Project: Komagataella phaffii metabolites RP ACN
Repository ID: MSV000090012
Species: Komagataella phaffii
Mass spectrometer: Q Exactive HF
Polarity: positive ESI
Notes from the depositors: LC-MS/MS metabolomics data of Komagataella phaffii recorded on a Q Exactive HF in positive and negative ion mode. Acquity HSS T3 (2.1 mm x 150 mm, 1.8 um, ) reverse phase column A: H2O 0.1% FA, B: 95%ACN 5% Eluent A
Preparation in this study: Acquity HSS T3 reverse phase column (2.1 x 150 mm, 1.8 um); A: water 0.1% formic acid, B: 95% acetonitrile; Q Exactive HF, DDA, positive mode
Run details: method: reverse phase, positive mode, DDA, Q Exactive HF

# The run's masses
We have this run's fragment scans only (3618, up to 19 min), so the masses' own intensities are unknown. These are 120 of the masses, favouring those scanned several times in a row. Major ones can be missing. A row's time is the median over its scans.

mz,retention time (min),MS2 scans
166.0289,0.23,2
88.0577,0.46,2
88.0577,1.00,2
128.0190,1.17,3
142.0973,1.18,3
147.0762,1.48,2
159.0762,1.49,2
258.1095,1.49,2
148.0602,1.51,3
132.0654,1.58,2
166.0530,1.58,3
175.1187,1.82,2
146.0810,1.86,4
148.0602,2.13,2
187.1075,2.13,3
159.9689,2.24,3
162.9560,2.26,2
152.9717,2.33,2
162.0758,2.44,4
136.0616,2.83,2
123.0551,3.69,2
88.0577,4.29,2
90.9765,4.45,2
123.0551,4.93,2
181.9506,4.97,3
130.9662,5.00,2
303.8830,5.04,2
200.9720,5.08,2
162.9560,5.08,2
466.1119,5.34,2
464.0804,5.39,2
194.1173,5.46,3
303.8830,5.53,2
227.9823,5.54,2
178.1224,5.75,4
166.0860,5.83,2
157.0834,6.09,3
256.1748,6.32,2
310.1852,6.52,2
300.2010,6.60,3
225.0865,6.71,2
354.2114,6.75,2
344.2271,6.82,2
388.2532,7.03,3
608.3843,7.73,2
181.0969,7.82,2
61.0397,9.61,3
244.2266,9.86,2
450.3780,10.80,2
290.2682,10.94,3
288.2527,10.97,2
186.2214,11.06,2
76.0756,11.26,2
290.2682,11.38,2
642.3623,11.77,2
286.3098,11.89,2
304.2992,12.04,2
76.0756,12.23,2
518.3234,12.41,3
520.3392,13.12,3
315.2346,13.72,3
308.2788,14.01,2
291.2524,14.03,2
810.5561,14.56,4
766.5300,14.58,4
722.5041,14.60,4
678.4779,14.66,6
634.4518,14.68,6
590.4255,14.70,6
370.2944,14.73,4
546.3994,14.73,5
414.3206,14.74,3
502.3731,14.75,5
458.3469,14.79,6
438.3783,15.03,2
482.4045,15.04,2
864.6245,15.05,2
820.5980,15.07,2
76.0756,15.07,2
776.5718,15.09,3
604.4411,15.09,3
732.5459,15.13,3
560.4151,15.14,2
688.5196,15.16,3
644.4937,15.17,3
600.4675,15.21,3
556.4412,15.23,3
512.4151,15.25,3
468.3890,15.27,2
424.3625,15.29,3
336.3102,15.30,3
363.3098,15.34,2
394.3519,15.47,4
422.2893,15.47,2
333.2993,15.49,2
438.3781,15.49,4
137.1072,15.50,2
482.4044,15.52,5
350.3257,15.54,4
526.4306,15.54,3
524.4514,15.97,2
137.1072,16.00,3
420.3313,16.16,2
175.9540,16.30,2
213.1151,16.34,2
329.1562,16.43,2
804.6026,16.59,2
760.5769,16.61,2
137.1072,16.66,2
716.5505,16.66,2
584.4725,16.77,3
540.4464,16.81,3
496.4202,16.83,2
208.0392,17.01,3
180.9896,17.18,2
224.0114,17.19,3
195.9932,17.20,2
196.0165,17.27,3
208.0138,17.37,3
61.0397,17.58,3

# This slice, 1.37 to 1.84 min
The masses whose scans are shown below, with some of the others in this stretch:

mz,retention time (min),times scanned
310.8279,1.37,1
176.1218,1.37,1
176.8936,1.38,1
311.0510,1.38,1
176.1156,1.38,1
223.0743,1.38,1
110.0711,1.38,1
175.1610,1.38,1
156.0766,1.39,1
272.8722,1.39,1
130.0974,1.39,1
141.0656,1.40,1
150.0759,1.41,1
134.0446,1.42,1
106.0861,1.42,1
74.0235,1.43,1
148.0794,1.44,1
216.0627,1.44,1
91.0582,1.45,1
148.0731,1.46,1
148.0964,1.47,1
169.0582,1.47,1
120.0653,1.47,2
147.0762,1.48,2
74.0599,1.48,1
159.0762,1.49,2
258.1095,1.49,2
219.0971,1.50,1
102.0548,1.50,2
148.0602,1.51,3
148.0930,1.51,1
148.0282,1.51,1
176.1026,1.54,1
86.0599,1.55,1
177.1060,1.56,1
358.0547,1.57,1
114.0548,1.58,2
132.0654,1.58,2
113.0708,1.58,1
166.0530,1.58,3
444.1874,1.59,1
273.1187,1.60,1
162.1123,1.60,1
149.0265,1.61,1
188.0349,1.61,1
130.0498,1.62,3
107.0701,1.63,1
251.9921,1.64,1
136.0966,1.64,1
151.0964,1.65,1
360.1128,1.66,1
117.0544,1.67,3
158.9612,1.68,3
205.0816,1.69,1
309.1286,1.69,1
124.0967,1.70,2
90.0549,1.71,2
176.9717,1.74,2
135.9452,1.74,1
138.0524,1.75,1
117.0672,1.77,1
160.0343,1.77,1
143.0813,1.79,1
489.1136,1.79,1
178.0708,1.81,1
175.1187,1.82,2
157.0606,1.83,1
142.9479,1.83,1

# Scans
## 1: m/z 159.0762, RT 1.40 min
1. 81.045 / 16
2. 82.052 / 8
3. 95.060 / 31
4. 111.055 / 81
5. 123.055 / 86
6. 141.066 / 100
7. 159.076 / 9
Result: Likely 1-(1H-imidazol-4-yl)propane-1,2,3-triol, OCC(O)C(O)c1c[nH]cn1 (C6H10N2O3, [M+H]+). Class: Azoles.
Chance of each structure for C6H10N2O3 [M+H]+: 0.75 1-(1H-imidazol-4-yl)propane-1,2,3-triol, OCC(O)C(O)c1c[nH]cn1 | 0.25 other
Peak assignments: m/z 81.045 C4H5N2+ (C2H6O3 lost) | m/z 95.060 C5H7N2+ (CH2O2 + H2O lost) | m/z 111.055 C5H7N2O+ (CH4O2 lost) | m/z 123.055 C6H7N2O+ (2 H2O lost) | m/z 141.066 C6H9N2O2+ (H2O lost) | m/z 159.076 C6H11N2O3+ precursor

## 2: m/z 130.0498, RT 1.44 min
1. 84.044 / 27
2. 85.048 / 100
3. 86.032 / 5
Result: Ion formula C5H8NO3+; adduct and structure open. Some main peaks are unassigned, so the spectrum may be mixed.

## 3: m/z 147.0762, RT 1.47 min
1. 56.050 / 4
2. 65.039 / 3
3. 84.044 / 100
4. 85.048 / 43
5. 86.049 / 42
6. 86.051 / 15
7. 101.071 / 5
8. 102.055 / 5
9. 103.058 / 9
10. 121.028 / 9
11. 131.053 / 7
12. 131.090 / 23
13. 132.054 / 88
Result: Likely Glutamine, NC(=O)CCC(N)C(=O)O (C5H10N2O3, [M+H]+).

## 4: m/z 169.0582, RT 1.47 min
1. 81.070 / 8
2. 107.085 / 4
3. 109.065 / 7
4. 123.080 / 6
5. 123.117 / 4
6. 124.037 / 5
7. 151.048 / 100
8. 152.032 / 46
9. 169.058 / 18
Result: Appears at about the same time as scan 3, and together they fit one molecule, C5H10N2O3, as [M+H]+ there and [M+Na]+ here. Likely Glutamine, NC(=O)CCC(N)C(=O)O (C5H10N2O3, [M+Na]+). Class: Carboxylic acids and derivatives. Another ion of the same compound would help confirm this.
Peak assignments: m/z 124.037 C4H7NNaO2+ (CH3NO lost) | m/z 151.048 C5H8N2NaO2+ (H2O lost) | m/z 152.032 C5H7NNaO3+ (NH3 lost) | m/z 169.058 C5H10N2NaO3+ precursor

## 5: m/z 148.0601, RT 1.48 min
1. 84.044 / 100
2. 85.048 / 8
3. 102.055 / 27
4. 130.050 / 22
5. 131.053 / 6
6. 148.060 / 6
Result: Neutral formula C5H9NO4 ([M+H]+); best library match glutamic acid, SMILES NC(CCC(=O)O)C(=O)O. Stereochemistry is not determined. Belongs to Carboxylic acids and derivatives.
Peak assignments: m/z 84.044 C4H6NO+ (CH2O2 + H2O lost) | m/z 102.055 C4H8NO2+ (CH2O2 lost) | m/z 130.050 C5H8NO3+ (H2O lost) | m/z 148.060 C5H10NO4+ precursor

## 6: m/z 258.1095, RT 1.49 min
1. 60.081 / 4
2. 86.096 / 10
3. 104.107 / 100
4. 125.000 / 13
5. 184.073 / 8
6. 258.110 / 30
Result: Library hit: Glycero-3-phosphocholine; C8H21NO6P; [M]+; C[N+](C)(C)CCOP(=O)(O)OCC(O)CO. Isomers are not excluded. Class: Lipids and lipid-like molecules / Glycerophospholipids.
Peak assignments: m/z 60.081 C3H10N+ | m/z 86.096 C5H12N+ | m/z 104.107 C5H14NO+ | m/z 125.000 C2H6O4P+ | m/z 184.073 C5H15NO4P+ (C3H6O2 lost) | m/z 258.110 C8H21NO6P+ precursor

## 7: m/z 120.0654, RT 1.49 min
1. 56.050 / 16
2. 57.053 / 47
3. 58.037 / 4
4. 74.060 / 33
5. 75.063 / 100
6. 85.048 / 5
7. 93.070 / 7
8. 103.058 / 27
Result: Likely formula C4H9NO3 ([M+H]+, ion C4H10NO3+). Some main peaks are unassigned, so the spectrum may be mixed.

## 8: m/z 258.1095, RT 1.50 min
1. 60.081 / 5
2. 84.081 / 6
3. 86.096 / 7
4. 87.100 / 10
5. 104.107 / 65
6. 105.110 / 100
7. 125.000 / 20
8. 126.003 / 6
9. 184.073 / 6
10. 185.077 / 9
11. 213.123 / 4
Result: Ion formula C8H21NO6P+; adduct and structure open. Some main peaks are unassigned, so the spectrum may be mixed.

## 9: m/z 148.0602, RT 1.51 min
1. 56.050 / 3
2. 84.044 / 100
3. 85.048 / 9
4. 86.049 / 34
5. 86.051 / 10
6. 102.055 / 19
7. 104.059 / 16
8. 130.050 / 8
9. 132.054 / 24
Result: Likely glutamic acid, NC(CCC(=O)O)C(=O)O (C5H9NO4, [M+H]+). Class: Carboxylic acids and derivatives.
Chance of each structure for C5H9NO4 [M+H]+: 0.84 glutamic acid, NC(CCC(=O)O)C(=O)O | 0.16 other
Peak assignments: m/z 84.044 C4H6NO+ (CH2O2 + H2O lost) | m/z 102.055 C4H8NO2+ (CH2O2 lost) | m/z 130.050 C5H8NO3+ (H2O lost)

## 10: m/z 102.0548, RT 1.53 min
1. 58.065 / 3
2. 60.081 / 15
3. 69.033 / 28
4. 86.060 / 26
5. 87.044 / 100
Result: Best ion formula, uncertain: C4H8NO2+. May be an in-source fragment.

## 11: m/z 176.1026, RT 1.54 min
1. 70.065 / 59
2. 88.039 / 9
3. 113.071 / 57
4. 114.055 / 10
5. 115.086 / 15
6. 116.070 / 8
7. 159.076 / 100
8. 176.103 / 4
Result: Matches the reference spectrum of Citrulline. Formula C6H13N3O3, ion [M+H]+, structure C(N)(CCCNC(N)=O)C(=O)O. No standard was run, so an isomer is possible. Belongs to Organic acids and derivatives > Carboxylic acids and derivatives.
Peak assignments: m/z 70.065 C4H8N+ | m/z 113.071 C5H9N2O+ (CH5NO2 lost) | m/z 114.055 C5H8NO2+ (CH6N2O lost) | m/z 115.086 C5H11N2O+ (CH3NO2 lost) | m/z 116.070 C5H10NO2+ (*CCCC(N)C(=O)O) | m/z 159.076 C6H11N2O3+ (NH3 lost) | m/z 176.103 C6H14N3O3+ precursor

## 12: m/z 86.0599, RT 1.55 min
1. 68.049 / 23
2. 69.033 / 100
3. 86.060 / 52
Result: Tentatively 2-Pyrrolidinone, OC1=NCCC1 or a related isomer (C4H7NO, [M+H]+).
Chance of each structure: 0.33 2-Pyrrolidinone, OC1=NCCC1 as [M+H]+ | 0.05 gamma-Aminobutyric acid, NCCCC(=O)O as [M+H-H2O]+ | 0.62 other
Peak assignments: m/z 68.049 C4H6N+ (H2O lost) | m/z 69.033 C4H5O+ (NH3 lost) | m/z 86.060 C4H8NO+ precursor

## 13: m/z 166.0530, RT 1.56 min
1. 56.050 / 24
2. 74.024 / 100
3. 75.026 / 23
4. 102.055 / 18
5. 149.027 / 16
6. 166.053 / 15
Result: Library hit: Methionine sulfoxide; C5H11NO3S; [M+H]+; CS(=O)CCC(N)C(=O)O. (Organic acids and derivatives > Carboxylic acids and derivatives).
Peak assignments: m/z 56.050 C3H6N+ | m/z 74.024 C2H4NO2+ (C3H8OS lost) | m/z 102.055 C4H8NO2+ (*CCC(N)C(=O)O) | m/z 149.027 C5H9O3S+ (NH3 lost) | m/z 166.053 C5H12NO3S+ precursor

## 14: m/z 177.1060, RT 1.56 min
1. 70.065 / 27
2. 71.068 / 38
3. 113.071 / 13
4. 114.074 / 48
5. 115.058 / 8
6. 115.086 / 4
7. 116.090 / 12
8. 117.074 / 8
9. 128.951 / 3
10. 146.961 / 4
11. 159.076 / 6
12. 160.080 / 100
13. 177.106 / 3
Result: Ion formula C6H14N3O3+; adduct and structure open. The selected precursor is its M+1 isotope peak.

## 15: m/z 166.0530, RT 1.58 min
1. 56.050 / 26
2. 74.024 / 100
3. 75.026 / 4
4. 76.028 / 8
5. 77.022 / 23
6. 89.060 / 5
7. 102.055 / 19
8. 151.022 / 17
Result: Likely Methionine sulfoxide, C[S+]([O-])CCC(N)C(=O)O (C5H11NO3S, [M+H]+). Class: Carboxylic acids and derivatives.
Chance of each structure for C5H11NO3S [M+H]+: 0.79 Methionine sulfoxide, C[S+]([O-])CCC(N)C(=O)O | 0.21 other
Peak assignments: m/z 56.050 C3H6N+ | m/z 74.024 C2H4NO2+ (C3H8OS lost) | m/z 89.060 C4H9O2+ (CH3NOS lost) | m/z 102.055 C4H8NO2+ (*CCC(N)C(=O)O)

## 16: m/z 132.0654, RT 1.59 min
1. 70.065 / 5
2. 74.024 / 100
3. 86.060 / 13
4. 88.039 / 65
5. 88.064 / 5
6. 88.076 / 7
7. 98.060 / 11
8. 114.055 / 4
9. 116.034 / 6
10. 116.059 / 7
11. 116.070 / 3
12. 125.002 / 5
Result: Ion formula C5H10NO3+; adduct and structure open. Class: Carboxylic acids and derivatives.
Peak assignments: m/z 70.065 C4H8N+ (CH2O3 lost) | m/z 74.024 C2H4NO2+ (C3H6O lost) | m/z 86.060 C4H8NO+ (CH2O2 lost) | m/z 88.039 C3H6NO2+ (C2H4O lost) | m/z 88.076 C4H10NO+ (CO2 lost) | m/z 116.034 C4H6NO3+ (CH4 lost)

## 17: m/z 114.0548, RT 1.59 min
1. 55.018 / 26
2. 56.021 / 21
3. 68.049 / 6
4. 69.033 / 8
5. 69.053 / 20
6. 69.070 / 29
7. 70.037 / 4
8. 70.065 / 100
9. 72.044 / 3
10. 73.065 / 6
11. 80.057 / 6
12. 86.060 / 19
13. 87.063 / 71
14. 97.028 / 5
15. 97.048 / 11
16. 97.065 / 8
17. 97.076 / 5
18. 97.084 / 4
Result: Ion formula C5H8NO2+; adduct and structure open. Some main peaks are unassigned, so the spectrum may be mixed.

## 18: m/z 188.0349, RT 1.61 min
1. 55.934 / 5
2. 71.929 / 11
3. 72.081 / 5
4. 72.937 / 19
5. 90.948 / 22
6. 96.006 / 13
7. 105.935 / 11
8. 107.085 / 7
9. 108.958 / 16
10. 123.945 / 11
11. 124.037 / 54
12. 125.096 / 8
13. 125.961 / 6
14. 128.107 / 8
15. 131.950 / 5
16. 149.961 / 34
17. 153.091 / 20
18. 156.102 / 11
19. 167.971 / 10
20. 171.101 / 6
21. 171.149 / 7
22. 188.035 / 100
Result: Elutes with scan 13, and the two masses fit one molecule, C5H11NO3S, as [M+H]+ there and [M+Na]+ here. Tentatively Methionine sulfoxide, C[S+]([O-])CCC(N)C(=O)O (C5H11NO3S, [M+Na]+).

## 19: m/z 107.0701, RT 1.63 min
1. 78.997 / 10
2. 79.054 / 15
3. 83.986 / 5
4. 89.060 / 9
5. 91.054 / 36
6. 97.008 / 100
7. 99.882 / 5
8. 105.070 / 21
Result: Likely formula C4H10O3 ([M+H]+, ion C4H11O3+). Some main peaks are unassigned, so the spectrum may be mixed.

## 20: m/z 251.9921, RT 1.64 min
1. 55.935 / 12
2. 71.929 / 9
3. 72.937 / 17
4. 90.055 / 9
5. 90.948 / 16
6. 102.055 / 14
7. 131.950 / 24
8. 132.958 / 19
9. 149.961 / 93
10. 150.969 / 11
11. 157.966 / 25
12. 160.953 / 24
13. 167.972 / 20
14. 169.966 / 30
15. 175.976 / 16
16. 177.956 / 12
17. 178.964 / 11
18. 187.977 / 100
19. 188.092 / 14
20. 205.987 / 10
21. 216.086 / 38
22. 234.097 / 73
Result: Likely inorganic or metal-containing ion.

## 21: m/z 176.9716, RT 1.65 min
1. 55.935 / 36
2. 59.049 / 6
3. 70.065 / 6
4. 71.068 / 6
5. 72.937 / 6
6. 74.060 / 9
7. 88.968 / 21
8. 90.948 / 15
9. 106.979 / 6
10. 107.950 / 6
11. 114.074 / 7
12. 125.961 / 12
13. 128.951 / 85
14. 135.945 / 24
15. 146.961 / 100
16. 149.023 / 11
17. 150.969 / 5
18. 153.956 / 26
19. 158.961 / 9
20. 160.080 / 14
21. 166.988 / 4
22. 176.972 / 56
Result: Likely inorganic or metal-containing ion.

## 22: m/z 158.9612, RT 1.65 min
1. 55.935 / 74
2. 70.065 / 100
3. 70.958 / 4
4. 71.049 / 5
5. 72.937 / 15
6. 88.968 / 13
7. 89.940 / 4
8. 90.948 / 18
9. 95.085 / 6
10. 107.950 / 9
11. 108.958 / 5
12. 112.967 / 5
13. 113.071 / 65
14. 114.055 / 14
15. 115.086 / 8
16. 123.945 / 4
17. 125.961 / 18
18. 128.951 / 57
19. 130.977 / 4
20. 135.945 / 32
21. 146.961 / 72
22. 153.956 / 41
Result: Likely inorganic or metal-containing ion.

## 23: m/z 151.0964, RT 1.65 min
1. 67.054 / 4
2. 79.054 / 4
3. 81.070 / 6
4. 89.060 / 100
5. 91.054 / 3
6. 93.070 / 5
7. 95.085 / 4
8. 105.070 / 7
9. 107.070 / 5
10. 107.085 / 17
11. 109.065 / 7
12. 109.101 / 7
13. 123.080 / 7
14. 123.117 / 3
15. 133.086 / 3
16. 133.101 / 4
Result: Tentatively Triethylene glycol, OCCOCCOCCO (C6H14O4, [M+H]+). Class: Organooxygen compounds.
Chance of each structure for C6H14O4 [M+H]+: 0.67 Triethylene glycol, OCCOCCOCCO | 0.33 other
Peak assignments: m/z 67.054 C5H7+ | m/z 79.054 C6H7+ | m/z 89.060 C4H9O2+ (C2H6O2 lost) | m/z 107.070 C4H11O3+ (C2H4O lost)

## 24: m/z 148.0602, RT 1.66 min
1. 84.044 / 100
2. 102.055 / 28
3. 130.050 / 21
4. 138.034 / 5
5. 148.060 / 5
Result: Neutral formula C5H9NO4 ([M+H]+); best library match glutamic acid, SMILES NC(CCC(=O)O)C(=O)O. A positional isomer or stereoisomer could give the same spectrum. Class: Organic acids and derivatives / Carboxylic acids and derivatives.
Peak assignments: m/z 84.044 C4H6NO+ (CH2O2 + H2O lost) | m/z 102.055 C4H8NO2+ (CH2O2 lost) | m/z 130.050 C5H8NO3+ (H2O lost) | m/z 148.060 C5H10NO4+ precursor

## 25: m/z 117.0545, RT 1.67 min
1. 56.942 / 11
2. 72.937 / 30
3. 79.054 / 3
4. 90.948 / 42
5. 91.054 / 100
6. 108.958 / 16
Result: Best ion formula, uncertain: C5H9O3+. Another ion of the same compound would help confirm this. Some main peaks are unassigned, so the spectrum may be mixed.

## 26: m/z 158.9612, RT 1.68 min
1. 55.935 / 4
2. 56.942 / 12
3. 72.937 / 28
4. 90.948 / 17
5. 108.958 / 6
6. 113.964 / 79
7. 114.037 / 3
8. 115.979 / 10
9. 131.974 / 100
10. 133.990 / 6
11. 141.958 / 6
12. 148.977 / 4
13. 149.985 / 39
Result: Likely inorganic or metal-containing ion.

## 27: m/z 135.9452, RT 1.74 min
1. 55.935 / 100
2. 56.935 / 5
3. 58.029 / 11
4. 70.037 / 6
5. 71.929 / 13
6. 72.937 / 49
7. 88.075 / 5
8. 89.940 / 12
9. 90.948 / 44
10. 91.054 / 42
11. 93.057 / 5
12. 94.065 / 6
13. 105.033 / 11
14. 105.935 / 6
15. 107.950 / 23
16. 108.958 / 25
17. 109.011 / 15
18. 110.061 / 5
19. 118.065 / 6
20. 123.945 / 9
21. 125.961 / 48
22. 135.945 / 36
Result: Likely inorganic or metal-containing ion.

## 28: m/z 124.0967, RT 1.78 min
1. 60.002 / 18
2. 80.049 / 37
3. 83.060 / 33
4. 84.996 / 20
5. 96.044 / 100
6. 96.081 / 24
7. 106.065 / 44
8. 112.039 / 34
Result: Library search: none. No confident formula.

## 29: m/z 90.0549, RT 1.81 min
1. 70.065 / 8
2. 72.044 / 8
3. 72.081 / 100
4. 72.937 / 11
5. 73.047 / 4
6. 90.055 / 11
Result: Ion formula C3H8NO2+; adduct and structure open.

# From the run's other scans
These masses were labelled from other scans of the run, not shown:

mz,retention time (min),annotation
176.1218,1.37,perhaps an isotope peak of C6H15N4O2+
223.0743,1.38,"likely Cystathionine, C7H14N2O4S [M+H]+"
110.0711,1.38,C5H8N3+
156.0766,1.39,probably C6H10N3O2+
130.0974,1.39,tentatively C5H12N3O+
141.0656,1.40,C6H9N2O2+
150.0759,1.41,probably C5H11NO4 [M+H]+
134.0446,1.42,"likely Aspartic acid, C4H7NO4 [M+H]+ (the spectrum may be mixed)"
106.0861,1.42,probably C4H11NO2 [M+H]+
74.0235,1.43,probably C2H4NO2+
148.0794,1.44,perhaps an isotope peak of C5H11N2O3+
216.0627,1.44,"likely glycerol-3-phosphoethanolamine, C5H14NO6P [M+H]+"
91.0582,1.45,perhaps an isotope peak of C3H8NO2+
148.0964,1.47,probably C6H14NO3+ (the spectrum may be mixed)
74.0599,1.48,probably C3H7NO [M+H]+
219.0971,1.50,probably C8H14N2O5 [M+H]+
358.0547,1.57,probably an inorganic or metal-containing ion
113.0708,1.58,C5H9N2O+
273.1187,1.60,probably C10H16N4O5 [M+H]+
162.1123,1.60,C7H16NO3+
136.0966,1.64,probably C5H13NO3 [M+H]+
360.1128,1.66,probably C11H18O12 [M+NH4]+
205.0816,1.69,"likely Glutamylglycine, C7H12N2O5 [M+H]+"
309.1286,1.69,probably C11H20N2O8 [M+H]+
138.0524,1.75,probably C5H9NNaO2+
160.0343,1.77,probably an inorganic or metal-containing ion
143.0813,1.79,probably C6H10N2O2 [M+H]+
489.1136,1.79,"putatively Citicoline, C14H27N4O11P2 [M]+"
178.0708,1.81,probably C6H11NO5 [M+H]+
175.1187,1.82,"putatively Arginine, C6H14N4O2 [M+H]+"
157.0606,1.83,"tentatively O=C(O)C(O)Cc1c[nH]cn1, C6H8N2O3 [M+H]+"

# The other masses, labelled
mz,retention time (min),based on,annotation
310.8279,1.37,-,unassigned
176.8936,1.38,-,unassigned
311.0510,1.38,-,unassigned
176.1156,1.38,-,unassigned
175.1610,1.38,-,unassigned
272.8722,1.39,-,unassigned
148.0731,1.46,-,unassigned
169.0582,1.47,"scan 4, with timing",probably [M+Na]+ of the molecule that gives 147.0762 (likely Glutamine)
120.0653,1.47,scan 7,probably C4H9NO3 [M+H]+ (the spectrum may be mixed)
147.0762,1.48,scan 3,"likely Glutamine, C5H10N2O3 [M+H]+"
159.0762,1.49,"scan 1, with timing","likely 1-(1H-imidazol-4-yl)propane-1,2,3-triol, C6H10N2O3 [M+H]+, though it may just be [M+H-NH3]+ of the molecule that gives 176.1026 (putatively Citrulline)"
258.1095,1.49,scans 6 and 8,"putatively Glycero-3-phosphocholine, C8H21NO6P [M]+"
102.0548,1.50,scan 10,tentatively C4H8NO2+
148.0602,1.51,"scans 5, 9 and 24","putatively glutamic acid, C5H9NO4 [M+H]+"
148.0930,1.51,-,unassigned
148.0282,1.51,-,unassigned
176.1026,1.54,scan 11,"putatively Citrulline, C6H13N3O3 [M+H]+"
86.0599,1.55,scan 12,"tentatively 2-Pyrrolidinone or an isomer, C4H7NO [M+H]+"
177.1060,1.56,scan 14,perhaps an isotope peak of C6H14N3O3+
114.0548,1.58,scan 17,probably C5H8NO2+ (the spectrum may be mixed)
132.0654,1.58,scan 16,C5H10NO3+
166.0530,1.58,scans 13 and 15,"putatively Methionine sulfoxide, C5H11NO3S [M+H]+"
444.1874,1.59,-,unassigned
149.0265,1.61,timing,probably [M+H-NH3]+ of the molecule that gives 166.0530 (putatively Methionine sulfoxide)
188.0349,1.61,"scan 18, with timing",probably [M+Na]+ of the molecule that gives 166.0530 (putatively Methionine sulfoxide)
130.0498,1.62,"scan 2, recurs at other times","probably C5H8NO3+ (the spectrum may be mixed) (perhaps background, or a peak's tail)"
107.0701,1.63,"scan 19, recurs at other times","probably C4H10O3 [M+H]+ (the spectrum may be mixed) (perhaps background, or a peak's tail)"
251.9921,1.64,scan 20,probably an inorganic or metal-containing ion
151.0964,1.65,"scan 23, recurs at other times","tentatively Triethylene glycol, C6H14O4 [M+H]+, usually a lab contaminant (perhaps background, or a peak's tail)"
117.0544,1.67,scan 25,tentatively C5H9O3+ (the spectrum may be mixed)
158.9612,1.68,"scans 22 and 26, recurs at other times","probably an inorganic or metal-containing ion (perhaps background, or a peak's tail)"
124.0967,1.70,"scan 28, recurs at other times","unassigned (perhaps background, or a peak's tail)"
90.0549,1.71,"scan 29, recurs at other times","probably C3H8NO2+ (perhaps background, or a peak's tail)"
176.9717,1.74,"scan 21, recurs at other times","probably an inorganic or metal-containing ion (perhaps background, or a peak's tail)"
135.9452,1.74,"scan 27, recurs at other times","probably an inorganic or metal-containing ion (perhaps background, or a peak's tail)"
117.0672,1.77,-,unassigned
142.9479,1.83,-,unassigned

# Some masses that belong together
- At 1.48 min, 2 masses probably come from one molecule, likely Glutamine (C5H10N2O3): 147.0762 [M+H]+ and 169.0582 [M+Na]+.
- At 1.58 min, 3 masses probably come from one molecule, putatively Methionine sulfoxide (C5H11NO3S): 166.0530 [M+H]+, 188.0349 [M+Na]+ and 149.0265 [M+H-NH3]+.